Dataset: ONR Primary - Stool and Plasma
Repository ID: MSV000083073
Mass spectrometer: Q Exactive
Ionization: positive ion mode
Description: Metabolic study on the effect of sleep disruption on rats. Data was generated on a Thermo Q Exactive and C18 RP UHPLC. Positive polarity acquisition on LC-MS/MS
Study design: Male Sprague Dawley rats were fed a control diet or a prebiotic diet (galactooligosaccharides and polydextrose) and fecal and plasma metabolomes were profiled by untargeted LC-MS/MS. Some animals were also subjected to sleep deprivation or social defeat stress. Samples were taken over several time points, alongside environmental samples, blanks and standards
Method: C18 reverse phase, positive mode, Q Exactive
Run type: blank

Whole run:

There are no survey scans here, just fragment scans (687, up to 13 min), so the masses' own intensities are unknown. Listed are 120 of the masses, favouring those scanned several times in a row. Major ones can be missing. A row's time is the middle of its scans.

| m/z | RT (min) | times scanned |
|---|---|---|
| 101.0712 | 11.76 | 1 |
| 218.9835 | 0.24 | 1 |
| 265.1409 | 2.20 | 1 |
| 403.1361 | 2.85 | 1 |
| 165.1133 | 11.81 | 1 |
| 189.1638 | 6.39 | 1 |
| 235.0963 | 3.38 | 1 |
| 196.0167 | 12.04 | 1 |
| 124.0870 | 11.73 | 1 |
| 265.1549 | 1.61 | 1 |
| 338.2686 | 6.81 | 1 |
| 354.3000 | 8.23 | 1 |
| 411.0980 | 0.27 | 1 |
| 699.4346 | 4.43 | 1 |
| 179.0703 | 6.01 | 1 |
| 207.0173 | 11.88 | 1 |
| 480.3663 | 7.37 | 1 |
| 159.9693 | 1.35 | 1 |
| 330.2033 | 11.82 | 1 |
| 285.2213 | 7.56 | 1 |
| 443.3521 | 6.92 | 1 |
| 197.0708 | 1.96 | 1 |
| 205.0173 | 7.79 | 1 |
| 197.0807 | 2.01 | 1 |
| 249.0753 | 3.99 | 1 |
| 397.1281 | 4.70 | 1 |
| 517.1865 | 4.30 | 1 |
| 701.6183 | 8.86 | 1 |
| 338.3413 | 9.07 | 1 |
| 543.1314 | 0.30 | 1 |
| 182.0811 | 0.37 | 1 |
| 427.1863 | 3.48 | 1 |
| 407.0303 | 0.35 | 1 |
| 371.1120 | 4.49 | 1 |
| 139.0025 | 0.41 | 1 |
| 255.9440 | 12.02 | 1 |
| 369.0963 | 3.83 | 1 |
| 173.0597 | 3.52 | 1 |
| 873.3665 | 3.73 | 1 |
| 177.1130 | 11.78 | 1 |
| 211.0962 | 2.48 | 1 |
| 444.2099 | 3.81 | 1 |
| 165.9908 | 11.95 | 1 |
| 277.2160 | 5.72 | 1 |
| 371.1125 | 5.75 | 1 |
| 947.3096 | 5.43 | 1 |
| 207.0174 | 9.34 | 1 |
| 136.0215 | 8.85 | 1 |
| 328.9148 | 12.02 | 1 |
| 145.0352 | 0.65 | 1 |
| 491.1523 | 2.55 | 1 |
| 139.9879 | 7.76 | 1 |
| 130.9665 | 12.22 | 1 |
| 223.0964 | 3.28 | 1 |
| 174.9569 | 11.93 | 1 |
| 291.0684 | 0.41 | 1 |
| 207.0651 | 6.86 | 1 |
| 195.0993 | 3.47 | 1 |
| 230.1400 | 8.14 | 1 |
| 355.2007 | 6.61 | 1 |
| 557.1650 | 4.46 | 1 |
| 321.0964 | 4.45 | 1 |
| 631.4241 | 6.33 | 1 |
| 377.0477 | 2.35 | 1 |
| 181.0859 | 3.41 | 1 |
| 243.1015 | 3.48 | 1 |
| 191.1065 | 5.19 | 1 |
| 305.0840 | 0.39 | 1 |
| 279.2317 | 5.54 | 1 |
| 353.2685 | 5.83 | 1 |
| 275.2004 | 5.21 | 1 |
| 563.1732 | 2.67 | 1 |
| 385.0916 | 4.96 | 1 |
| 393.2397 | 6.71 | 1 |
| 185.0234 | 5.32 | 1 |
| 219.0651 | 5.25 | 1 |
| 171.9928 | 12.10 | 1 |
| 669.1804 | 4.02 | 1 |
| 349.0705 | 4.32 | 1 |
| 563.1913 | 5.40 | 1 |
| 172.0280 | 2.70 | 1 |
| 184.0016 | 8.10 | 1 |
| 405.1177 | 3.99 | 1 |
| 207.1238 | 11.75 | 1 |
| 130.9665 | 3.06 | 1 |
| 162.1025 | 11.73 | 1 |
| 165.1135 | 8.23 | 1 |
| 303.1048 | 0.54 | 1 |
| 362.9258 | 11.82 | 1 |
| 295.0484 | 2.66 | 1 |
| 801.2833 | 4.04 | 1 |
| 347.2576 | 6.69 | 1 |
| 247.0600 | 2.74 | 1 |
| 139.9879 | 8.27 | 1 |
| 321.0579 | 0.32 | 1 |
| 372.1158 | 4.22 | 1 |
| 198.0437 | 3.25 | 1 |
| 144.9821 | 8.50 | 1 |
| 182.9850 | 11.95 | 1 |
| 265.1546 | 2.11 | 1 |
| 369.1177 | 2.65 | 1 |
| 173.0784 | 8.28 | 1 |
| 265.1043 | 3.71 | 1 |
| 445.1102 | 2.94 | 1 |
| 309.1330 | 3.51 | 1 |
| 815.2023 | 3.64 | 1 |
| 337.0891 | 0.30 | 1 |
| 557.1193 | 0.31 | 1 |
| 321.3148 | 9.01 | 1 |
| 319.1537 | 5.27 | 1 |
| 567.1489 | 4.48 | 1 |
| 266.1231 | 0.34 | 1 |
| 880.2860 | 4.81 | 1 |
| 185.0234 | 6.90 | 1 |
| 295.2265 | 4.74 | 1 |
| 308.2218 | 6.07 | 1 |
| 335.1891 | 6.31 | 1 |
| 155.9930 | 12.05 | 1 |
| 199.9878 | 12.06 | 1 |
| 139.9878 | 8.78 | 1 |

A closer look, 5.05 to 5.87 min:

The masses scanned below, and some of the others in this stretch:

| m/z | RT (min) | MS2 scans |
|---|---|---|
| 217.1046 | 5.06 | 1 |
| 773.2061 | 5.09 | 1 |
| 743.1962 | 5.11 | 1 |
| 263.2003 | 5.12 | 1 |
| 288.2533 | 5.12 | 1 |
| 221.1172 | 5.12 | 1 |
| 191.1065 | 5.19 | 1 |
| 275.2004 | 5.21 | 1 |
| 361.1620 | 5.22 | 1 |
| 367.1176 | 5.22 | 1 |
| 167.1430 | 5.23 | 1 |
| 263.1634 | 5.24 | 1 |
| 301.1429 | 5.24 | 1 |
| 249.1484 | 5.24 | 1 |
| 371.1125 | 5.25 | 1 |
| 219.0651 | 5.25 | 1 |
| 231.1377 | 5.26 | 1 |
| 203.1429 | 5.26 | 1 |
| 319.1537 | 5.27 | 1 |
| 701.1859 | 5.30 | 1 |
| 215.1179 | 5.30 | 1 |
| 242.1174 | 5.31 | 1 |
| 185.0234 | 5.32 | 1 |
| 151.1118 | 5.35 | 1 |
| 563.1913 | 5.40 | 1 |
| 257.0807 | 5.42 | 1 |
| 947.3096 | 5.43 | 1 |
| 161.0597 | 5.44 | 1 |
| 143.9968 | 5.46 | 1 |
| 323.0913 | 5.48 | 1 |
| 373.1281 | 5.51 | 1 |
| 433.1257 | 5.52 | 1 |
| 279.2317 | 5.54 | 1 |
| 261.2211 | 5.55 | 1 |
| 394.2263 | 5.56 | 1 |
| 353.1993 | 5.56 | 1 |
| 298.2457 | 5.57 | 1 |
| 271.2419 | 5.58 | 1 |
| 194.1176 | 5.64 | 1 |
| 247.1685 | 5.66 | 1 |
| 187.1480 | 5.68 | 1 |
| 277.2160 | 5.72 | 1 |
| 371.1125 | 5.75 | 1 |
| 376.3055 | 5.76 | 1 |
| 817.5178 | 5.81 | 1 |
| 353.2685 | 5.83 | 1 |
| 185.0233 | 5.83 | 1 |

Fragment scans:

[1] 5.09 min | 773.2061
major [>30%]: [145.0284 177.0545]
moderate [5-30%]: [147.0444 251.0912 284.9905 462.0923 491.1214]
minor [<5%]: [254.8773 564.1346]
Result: Ion formula probably C40H37O16+. Confidence 0.52.
Assigned peaks:
145.0284 = C9H5O2+
147.0444 = C9H7O2+
177.0545 = C10H9O3+
251.0912 = C13H15O5+

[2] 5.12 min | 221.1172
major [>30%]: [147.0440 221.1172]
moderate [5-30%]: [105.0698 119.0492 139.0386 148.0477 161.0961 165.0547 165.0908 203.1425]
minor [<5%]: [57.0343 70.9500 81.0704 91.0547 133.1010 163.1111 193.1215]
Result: Ion C13H17O3+, likely [M+H]+ of C13H16O3; structure open. Confidence 0.81.
Assigned peaks:
91.0547 = C7H7+ loss of C6H10O3
105.0698 = C8H9+ loss of C5H8O3
119.0492 = C8H7O+ loss of C5H10O2
133.1010 = C10H13+ loss of C3H4O3
139.0386 = C7H7O3+ loss of C6H10
147.0440 = C9H7O2+ loss of C4H10O
161.0961 = C11H13O+ loss of C2H4O2
163.1111 = C11H15O+ loss of C2H2O2
165.0547 = C9H9O3+ loss of C4H8
165.0908 = C10H13O2+ loss of C3H4O
193.1215 = C12H17O2+ loss of CO
221.1172 = C13H17O3+ precursor

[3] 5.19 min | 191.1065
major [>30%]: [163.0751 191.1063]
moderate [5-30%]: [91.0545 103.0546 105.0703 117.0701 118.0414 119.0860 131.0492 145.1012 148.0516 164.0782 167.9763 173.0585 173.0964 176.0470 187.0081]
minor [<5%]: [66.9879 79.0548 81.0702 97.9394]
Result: Composition C12H15O2+; not identified further. Confidence 1.00.
Assigned peaks:
79.0548 = C6H7+ loss of C6H8O2
81.0702 = C6H9+ loss of C6H6O2
91.0545 = C7H7+ loss of C5H8O2
103.0546 = C8H7+ loss of C4H8O2
105.0703 = C8H9+ loss of C4H6O2
117.0701 = C9H9+ loss of C3H6O2
118.0414 = C8H6O+•
119.0860 = C9H11+ loss of C3H4O2
131.0492 = C9H7O+ loss of C3H8O
145.1012 = C11H13+ loss of CH2O2
148.0516 = C9H8O2+•
163.0751 = C10H11O2+ loss of C2H4
173.0964 = C12H13O+ loss of H2O
191.1063 = C12H15O2+ precursor

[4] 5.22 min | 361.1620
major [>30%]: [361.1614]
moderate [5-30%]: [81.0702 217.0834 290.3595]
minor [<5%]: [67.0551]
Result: Ion C18H26NaO6+, likely [M+Na]+ of C18H26O6; structure open. Confidence 0.77.
Chance of each structure for C18H26O6 [M+Na]+:
Trimethylolpropane trimethacrylate, C=C(C)C(=O)OCC(CC)(COC(=O)C(=C)C)COC(=O)C(=C)C, p=25%
other, p=75%
Assigned peaks:
67.0551 = C5H7+
81.0702 = C6H9+
217.0834 = C11H14NaO3+ loss of C7H12O3
361.1614 = C18H26NaO6+ precursor

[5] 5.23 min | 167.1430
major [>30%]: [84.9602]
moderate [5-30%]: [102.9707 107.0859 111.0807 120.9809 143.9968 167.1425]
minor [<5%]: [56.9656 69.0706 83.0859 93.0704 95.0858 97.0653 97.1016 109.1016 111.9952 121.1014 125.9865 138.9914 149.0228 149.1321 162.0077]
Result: Composition C11H19O+; not identified further. Much of the strong signal is not assigned to this ion.

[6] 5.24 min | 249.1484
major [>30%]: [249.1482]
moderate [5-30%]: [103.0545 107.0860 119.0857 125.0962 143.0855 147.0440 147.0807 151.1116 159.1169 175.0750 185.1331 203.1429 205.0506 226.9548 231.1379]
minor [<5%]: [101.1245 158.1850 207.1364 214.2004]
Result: Composition C15H21O3+; not identified further. Confidence 0.99.
Assigned peaks:
103.0545 = C8H7+ loss of C7H14O3
107.0860 = C8H11+ loss of C7H10O3
119.0857 = C9H11+ loss of C6H10O3
125.0962 = C8H13O+ loss of C7H8O2
143.0855 = C11H11+ loss of C4H10O3
147.0440 = C9H7O2+ loss of C6H14O
147.0807 = C10H11O+ loss of C5H10O2
151.1116 = C10H15O+ loss of C5H6O2
159.1169 = C12H15+ loss of C3H6O3
175.0750 = C11H11O2+ loss of C4H10O
185.1331 = C14H17+ loss of CH2O2 + H2O
203.1429 = C14H19O+ loss of CH2O2
231.1379 = C15H19O2+ loss of H2O
249.1482 = C15H21O3+ precursor

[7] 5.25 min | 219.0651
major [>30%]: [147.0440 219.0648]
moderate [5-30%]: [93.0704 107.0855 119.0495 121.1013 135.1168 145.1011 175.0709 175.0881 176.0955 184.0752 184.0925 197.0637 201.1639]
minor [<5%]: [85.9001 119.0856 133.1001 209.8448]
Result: Ion formula probably C12H11O4+. Confidence 0.70.
Assigned peaks:
119.0495 = C8H7O+ loss of C4H4O3
119.0856 = C9H11+ loss of C3O4
147.0440 = C9H7O2+ loss of C3H4O2
219.0648 = C12H11O4+ precursor

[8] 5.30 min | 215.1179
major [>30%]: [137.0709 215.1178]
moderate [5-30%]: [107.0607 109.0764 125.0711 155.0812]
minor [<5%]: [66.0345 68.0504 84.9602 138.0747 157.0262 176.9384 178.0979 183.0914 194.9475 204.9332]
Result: Ion C13H15N2O+, likely [M+H]+ of C13H14N2O; structure open. Confidence 0.99.
Assigned peaks:
66.0345 = C4H4N+ loss of C9H11NO
107.0607 = C6H7N2+ loss of C7H8O
109.0764 = C6H9N2+ loss of C7H6O
125.0711 = C6H9N2O+ loss of C7H6
137.0709 = C7H9N2O+ loss of C6H6
215.1178 = C13H15N2O+ precursor

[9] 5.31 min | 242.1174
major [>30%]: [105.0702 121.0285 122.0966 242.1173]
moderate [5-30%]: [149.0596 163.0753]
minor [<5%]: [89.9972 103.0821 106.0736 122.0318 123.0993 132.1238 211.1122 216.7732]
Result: Ion C15H16NO2+, likely [M+H]+ of C15H15NO2; structure open. Confidence 0.99. Class: Benzene and substituted derivatives.
Chance of each structure for C15H15NO2 [M+H]+:
2-hydroxy-N-(2-phenylethyl)benzamide, O=C(NCCc1ccccc1)c1ccccc1O, p=48%
O=C1C=CC(=C(O)NCCc2ccccc2)C=C1 (in silico), p=5%
other, p=47%
Assigned peaks:
105.0702 = C8H9+ loss of C7H7NO2
121.0285 = C7H5O2+ loss of C8H11N
122.0966 = C8H12N+ loss of C7H4O2
149.0596 = C9H9O2+ loss of C6H7N
163.0753 = C10H11O2+ loss of C5H5N
242.1173 = C15H16NO2+ precursor

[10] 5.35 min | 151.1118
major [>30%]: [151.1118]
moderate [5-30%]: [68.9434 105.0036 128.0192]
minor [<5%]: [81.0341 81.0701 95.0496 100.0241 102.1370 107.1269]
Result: Ion C10H15O+, likely [M+H]+ of C10H14O; structure open.

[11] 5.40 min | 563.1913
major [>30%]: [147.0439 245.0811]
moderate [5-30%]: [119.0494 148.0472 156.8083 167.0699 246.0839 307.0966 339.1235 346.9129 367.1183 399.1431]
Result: Composition C31H31O10+; not identified further. Confidence 0.95.
Chance of each structure for C31H30O10 [M+H]+:
COC(=O)C=Cc1cc(OC)c2c(c1)C(COC(=O)C=Cc1ccc(O)cc1)C(c1cc(OC)c(O)c(OC)c1)O2 (in silico), p=8%
COc1cc(C=C(C=O)C(=Cc2cc(OC)c(O)c(OC)c2)COC(=O)C=Cc2ccc(O)cc2)cc(OC)c1O (in silico), p=6%
other, p=86%
Assigned peaks:
119.0494 = C8H7O+
147.0439 = C9H7O2+
167.0699 = C9H11O3+
245.0811 = C14H13O4+
307.0966 = C19H15O4+
339.1235 = C20H19O5+
367.1183 = C21H19O6+ loss of C10H12O4
399.1431 = C22H23O7+ loss of C9H8O3

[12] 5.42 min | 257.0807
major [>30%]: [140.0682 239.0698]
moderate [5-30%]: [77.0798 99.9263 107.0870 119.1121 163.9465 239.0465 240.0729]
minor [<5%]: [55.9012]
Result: Ion formula probably C15H13O4+.

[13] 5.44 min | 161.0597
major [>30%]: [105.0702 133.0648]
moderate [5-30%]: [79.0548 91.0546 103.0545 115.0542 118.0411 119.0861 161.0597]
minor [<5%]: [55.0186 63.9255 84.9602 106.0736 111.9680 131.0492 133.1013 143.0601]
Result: Composition C10H9O2+; not identified further. Confidence 1.00.
Assigned peaks:
55.0186 = C3H3O+ loss of C7H6O
79.0548 = C6H7+ loss of C4H2O2
91.0546 = C7H7+ loss of C3H2O2
103.0545 = C8H7+ loss of C2H2O2
105.0702 = C8H9+ loss of C2O2
115.0542 = C9H7+ loss of CH2O2
131.0492 = C9H7O+ loss of CH2O
133.0648 = C9H9O+ loss of CO
161.0597 = C10H9O2+ precursor

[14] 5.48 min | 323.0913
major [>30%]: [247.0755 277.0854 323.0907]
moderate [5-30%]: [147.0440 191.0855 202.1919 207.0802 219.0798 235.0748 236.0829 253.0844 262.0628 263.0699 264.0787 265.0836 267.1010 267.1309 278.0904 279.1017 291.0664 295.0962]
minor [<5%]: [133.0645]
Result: Ion C19H15O5+, likely [M+H]+ of C19H14O5; structure open. Confidence 0.74.
Assigned peaks:
133.0645 = C9H9O+ loss of C10H6O4
147.0440 = C9H7O2+ loss of C10H8O3
191.0855 = C15H11+ loss of C4H4O5
207.0802 = C15H11O+ loss of C4H4O4
219.0798 = C16H11O+ loss of C3H4O4
235.0748 = C16H11O2+ loss of C3H4O3
236.0829 = C16H12O2+•
247.0755 = C17H11O2+ loss of C2H4O3
262.0628 = C17H10O3+•
263.0699 = C17H11O3+ loss of C2H4O2
264.0787 = C17H12O3+•
267.1010 = C17H15O3+ loss of C2O2
277.0854 = C18H13O3+ loss of CH2O2
279.1017 = C18H15O3+ loss of CO2
291.0664 = C18H11O4+ loss of CH4O
295.0962 = C18H15O4+ loss of CO
323.0907 = C19H15O5+ precursor

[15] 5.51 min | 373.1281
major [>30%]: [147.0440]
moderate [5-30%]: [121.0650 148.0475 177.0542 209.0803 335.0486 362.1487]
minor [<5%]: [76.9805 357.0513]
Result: Ion C20H21O7+, likely [M+H]+ of C20H20O7; structure open. Confidence 0.88.
Assigned peaks:
121.0650 = C8H9O+
147.0440 = C9H7O2+
177.0542 = C10H9O3+ loss of C10H12O4
209.0803 = C11H13O4+ loss of C9H8O3

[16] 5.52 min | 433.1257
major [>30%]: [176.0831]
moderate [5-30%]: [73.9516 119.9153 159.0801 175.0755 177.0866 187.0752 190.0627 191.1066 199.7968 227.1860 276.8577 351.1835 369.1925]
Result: Formula candidates: C23H22NaO7+ 0.54; C18H26O10P+ 0.29; C20H26KO8+ 0.09. Top candidate: [M+Na]+ of C23H22O7. If C23H22NaO7+: fragments: 191.1066 C12H15O2+, 187.0752 C12H11O2+, 175.0755 C11H11O2+, 159.0801 C11H11O+. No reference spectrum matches.

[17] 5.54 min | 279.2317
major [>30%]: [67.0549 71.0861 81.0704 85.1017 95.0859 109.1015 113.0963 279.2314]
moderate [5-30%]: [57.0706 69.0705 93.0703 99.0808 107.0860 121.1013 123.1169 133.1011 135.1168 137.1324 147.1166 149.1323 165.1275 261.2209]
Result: Composition C18H31O2+; not identified further. Confidence 1.00. Class: Fatty Acyls.
Assigned peaks:
57.0706 = C4H9+
67.0549 = C5H7+
69.0705 = C5H9+
71.0861 = C5H11+
81.0704 = C6H9+ loss of C12H22O2
85.1017 = C6H13+ loss of C12H18O2
93.0703 = C7H9+ loss of C11H22O2
95.0859 = C7H11+ loss of C11H20O2
99.0808 = C6H11O+ loss of C12H20O
107.0860 = C8H11+ loss of C10H20O2
109.1015 = C8H13+ loss of C10H18O2
113.0963 = C7H13O+ loss of C11H18O
121.1013 = C9H13+ loss of C9H18O2
123.1169 = C9H15+ loss of C9H16O2
133.1011 = C10H13+ loss of C8H18O2
135.1168 = C10H15+ loss of C8H16O2
137.1324 = C10H17+ loss of C8H14O2
147.1166 = C11H15+ loss of C7H16O2
149.1323 = C11H17+ loss of C7H14O2
165.1275 = C11H17O+ loss of C7H14O
261.2209 = C18H29O+ loss of H2O
279.2314 = C18H31O2+ precursor

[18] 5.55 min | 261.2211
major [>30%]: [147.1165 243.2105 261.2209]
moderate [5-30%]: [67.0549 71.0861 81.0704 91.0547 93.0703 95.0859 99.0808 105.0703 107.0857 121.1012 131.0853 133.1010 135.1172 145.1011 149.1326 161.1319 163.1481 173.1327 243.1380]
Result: Composition C18H29O+; not identified further. Confidence 1.00.
Assigned peaks:
67.0549 = C5H7+ loss of C13H22O
71.0861 = C5H11+ loss of C13H18O
81.0704 = C6H9+ loss of C12H20O
91.0547 = C7H7+ loss of C11H22O
93.0703 = C7H9+ loss of C11H20O
95.0859 = C7H11+ loss of C11H18O
99.0808 = C6H11O+ loss of C12H18
105.0703 = C8H9+ loss of C10H20O
107.0857 = C8H11+ loss of C10H18O
121.1012 = C9H13+ loss of C9H16O
131.0853 = C10H11+ loss of C8H18O
133.1010 = C10H13+ loss of C8H16O
135.1172 = C10H15+ loss of C8H14O
145.1011 = C11H13+ loss of C7H16O
147.1165 = C11H15+ loss of C7H14O
149.1326 = C11H17+ loss of C7H12O
161.1319 = C12H17+ loss of C6H12O
163.1481 = C12H19+ loss of C6H10O
173.1327 = C13H17+ loss of C5H12O
243.2105 = C18H27+ loss of H2O
261.2209 = C18H29O+ precursor

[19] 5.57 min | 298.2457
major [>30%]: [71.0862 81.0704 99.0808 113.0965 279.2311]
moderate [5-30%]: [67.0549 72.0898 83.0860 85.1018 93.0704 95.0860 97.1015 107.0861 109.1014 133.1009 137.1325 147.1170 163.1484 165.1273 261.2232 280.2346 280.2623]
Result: Ion formula probably C18H33O3+. What was isolated is the M+1 isotope of that ion. Confidence 0.61.

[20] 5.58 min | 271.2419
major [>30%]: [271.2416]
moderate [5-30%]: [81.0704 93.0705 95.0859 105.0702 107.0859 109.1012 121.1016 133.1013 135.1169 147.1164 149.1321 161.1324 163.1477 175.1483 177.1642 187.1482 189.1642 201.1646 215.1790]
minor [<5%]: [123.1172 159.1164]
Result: Composition C20H31+; not identified further. Confidence 1.00.
Assigned peaks:
81.0704 = C6H9+ loss of C14H22
93.0705 = C7H9+ loss of C13H22
95.0859 = C7H11+ loss of C13H20
105.0702 = C8H9+ loss of C12H22
107.0859 = C8H11+ loss of C12H20
109.1012 = C8H13+ loss of C12H18
121.1016 = C9H13+ loss of C11H18
123.1172 = C9H15+ loss of C11H16
133.1013 = C10H13+ loss of C10H18
135.1169 = C10H15+ loss of C10H16
147.1164 = C11H15+ loss of C9H16
149.1321 = C11H17+ loss of C9H14
159.1164 = C12H15+ loss of C8H16
161.1324 = C12H17+ loss of C8H14
163.1477 = C12H19+ loss of C8H12
175.1483 = C13H19+ loss of C7H12
177.1642 = C13H21+ loss of C7H10
187.1482 = C14H19+ loss of C6H12
189.1642 = C14H21+ loss of C6H10
201.1646 = C15H21+ loss of C5H10
215.1790 = C16H23+ loss of C4H8
271.2416 = C20H31+ precursor

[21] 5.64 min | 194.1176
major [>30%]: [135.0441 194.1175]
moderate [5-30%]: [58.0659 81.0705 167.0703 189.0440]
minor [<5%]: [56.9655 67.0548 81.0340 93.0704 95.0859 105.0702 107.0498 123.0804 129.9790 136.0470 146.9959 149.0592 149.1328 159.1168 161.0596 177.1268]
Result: Composition C11H16NO2+; not identified further. Confidence 1.00.
Assigned peaks:
58.0659 = C3H8N+ loss of C8H8O2
67.0548 = C5H7+ loss of C6H9NO2
81.0340 = C5H5O+ loss of C6H11NO
81.0705 = C6H9+ loss of C5H7NO2
93.0704 = C7H9+ loss of C4H7NO2
95.0859 = C7H11+ loss of C4H5NO2
105.0702 = C8H9+ loss of C3H7NO2
107.0498 = C7H7O+ loss of C4H9NO
123.0804 = C8H11O+ loss of C3H5NO
135.0441 = C8H7O2+ loss of C3H9N
149.0592 = C9H9O2+ loss of C2H7N
194.1175 = C11H16NO2+ precursor

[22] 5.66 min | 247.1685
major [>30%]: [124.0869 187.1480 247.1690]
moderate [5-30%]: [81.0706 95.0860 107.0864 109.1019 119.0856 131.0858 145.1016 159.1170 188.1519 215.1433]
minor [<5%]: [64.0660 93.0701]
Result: Composition C16H23O2+; not identified further. Confidence 1.00.
Assigned peaks:
81.0706 = C6H9+ loss of C10H14O2
93.0701 = C7H9+ loss of C9H14O2
95.0860 = C7H11+ loss of C9H12O2
107.0864 = C8H11+ loss of C8H12O2
109.1019 = C8H13+ loss of C8H10O2
119.0856 = C9H11+ loss of C7H12O2
131.0858 = C10H11+ loss of C6H12O2
145.1016 = C11H13+ loss of C5H10O2
159.1170 = C12H15+ loss of C4H8O2
187.1480 = C14H19+ loss of C2H4O2
215.1433 = C15H19O+ loss of CH4O
247.1690 = C16H23O2+ precursor

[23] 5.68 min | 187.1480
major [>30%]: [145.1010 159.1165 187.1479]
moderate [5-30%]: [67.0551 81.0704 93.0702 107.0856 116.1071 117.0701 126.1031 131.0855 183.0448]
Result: Composition C14H19+; not identified further. Confidence 1.00.
Assigned peaks:
67.0551 = C5H7+ loss of C9H12
81.0704 = C6H9+ loss of C8H10
93.0702 = C7H9+ loss of C7H10
107.0856 = C8H11+ loss of C6H8
117.0701 = C9H9+ loss of C5H10
131.0855 = C10H11+ loss of C4H8
145.1010 = C11H13+ loss of C3H6
159.1165 = C12H15+ loss of C2H4
187.1479 = C14H19+ precursor

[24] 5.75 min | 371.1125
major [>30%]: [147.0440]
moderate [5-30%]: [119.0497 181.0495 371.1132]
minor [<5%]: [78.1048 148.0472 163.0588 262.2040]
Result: Ion C20H19O7+, likely [M+H]+ of C20H18O7; structure open. Confidence 0.75.
Chance of each structure for C20H18O7 [M+H]+:
COc1cc(C=CC(=O)OC(=O)C=Cc2ccc(O)cc2)cc(OC)c1O, p=10%
COc1cc(C=CC(=O)Oc2ccc(C=CC(=O)O)cc2)cc(OC)c1O (in silico), p=5%
COc1cc(C=CC(=O)O)cc(OC)c1OC(=O)C=Cc1ccc(O)cc1 (in silico), p=3%
other, p=82%
Assigned peaks:
119.0497 = C8H7O+
147.0440 = C9H7O2+
181.0495 = C9H9O4+ loss of C11H10O3
371.1132 = C20H19O7+ precursor

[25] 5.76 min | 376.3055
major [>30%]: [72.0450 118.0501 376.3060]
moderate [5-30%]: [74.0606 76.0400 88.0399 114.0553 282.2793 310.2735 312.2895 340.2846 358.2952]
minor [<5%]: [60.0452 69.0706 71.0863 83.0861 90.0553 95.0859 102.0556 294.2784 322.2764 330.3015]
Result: Ion C20H42NO5+, likely [M+H]+ of C20H41NO5; structure open. Confidence 1.00. Class: Carboxylic acids and derivatives.
Chance of each structure for C20H41NO5 [M+H]+:
CCCCCCCCCCCCCCC(O)C(O)C(CO)NCC(=O)O (in silico), p=19%
other, p=81%
Assigned peaks:
60.0452 = C2H6NO+
69.0706 = C5H9+
72.0450 = C3H6NO+
74.0606 = C3H8NO+
76.0400 = C2H6NO2+
88.0399 = C3H6NO2+
114.0553 = C5H8NO2+
118.0501 = C4H8NO3+
282.2793 = C18H36NO+ loss of C2H6O4
310.2735 = C19H36NO2+
312.2895 = C19H38NO2+ loss of CH2O2 + H2O
340.2846 = C20H38NO3+ loss of 2 H2O
358.2952 = C20H40NO4+ loss of H2O
376.3060 = C20H42NO5+ precursor

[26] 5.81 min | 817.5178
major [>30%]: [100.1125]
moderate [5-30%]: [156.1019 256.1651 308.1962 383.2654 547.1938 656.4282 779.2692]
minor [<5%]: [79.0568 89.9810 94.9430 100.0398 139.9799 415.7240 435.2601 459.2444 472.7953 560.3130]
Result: By mass alone: 156.1019 C8H14NO2+, 100.1125 C6H14N+. Formula: undetermined. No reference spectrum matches.

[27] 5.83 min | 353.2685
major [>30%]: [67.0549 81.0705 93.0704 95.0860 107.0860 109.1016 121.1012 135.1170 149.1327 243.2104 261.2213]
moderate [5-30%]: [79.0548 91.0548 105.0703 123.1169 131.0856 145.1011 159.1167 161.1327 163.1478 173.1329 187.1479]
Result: Lipid MG 18:3 (C21H36O4, [M+H]+); chains and positions are not fixed. Confidence 0.93.
Assigned peaks:
67.0549 = C5H7+
79.0548 = C6H7+
81.0705 = C6H9+
91.0548 = C7H7+
93.0704 = C7H9+
95.0860 = C7H11+
105.0703 = C8H9+
107.0860 = C8H11+
109.1016 = C8H13+
121.1012 = C9H13+
123.1169 = C9H15+
131.0856 = C10H11+
135.1170 = C10H15+
145.1011 = C11H13+
149.1327 = C11H17+
159.1167 = C12H15+
161.1327 = C12H17+ loss of C9H20O4
163.1478 = C12H19+ loss of C9H18O4
173.1329 = C13H17+
187.1479 = C14H19+
243.2104 = C18H27+
261.2213 = C18H29O+ loss of C3H8O3

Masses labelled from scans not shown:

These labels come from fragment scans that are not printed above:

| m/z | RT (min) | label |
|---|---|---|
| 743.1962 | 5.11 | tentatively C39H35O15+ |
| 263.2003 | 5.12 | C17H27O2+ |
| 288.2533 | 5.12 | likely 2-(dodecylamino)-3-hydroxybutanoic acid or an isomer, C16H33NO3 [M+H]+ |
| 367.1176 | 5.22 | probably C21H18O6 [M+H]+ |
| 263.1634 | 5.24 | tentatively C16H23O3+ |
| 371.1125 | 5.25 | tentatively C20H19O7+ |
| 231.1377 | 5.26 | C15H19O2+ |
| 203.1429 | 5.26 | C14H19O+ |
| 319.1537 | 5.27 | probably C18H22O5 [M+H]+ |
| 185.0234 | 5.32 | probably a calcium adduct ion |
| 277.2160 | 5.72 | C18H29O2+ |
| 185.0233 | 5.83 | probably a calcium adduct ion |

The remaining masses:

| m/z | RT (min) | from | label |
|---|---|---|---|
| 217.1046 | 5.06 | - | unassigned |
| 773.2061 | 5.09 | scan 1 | tentatively C40H37O16+ |
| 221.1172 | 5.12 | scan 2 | probably C13H16O3 [M+H]+ |
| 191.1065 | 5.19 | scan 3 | C12H15O2+ |
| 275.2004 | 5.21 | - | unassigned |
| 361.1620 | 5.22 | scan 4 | probably C18H26O6 [M+Na]+ |
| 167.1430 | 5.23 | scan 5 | probably C11H19O+ (the spectrum may be mixed) |
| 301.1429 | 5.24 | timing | probably [M+H-H2O]+ of the molecule that gives 319.1537 (C18H22O5) |
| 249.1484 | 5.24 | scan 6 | C15H21O3+ |
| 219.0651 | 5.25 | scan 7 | tentatively C12H11O4+ |
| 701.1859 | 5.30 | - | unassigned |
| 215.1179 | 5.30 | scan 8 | probably C13H14N2O [M+H]+ |
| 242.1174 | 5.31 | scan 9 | probably C15H15NO2 [M+H]+ |
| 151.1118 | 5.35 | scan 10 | probably C10H14O [M+H]+ |
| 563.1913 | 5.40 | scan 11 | C31H31O10+ |
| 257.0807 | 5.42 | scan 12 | tentatively C15H13O4+ |
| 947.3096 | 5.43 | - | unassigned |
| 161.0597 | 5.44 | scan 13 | C10H9O2+ |
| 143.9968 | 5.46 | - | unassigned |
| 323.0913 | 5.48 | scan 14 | probably C19H14O5 [M+H]+ |
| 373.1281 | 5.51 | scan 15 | probably C20H20O7 [M+H]+ |
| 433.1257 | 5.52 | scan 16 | unassigned |
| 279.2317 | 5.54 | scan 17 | C18H31O2+ |
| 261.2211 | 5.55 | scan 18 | C18H29O+ |
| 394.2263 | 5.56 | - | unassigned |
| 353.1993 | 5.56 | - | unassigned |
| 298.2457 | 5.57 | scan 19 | perhaps an isotope peak of C18H33O3+ |
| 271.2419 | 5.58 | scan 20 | C20H31+ |
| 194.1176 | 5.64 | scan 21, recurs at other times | C11H16NO2+ (perhaps background, or a peak's tail) |
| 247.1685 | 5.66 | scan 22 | C16H23O2+ |
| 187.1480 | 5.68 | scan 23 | C14H19+ |
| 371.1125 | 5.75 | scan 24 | probably C20H18O7 [M+H]+ |
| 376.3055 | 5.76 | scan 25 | probably C20H41NO5 [M+H]+ |
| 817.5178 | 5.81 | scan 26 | unassigned |
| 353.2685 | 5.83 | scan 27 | MG 18:3, C21H36O4 [M+H]+ |

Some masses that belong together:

- At 5.27 min, 2 masses probably come from one molecule, C18H22O5: 319.1537 [M+H]+ and 301.1429 [M+H-H2O]+.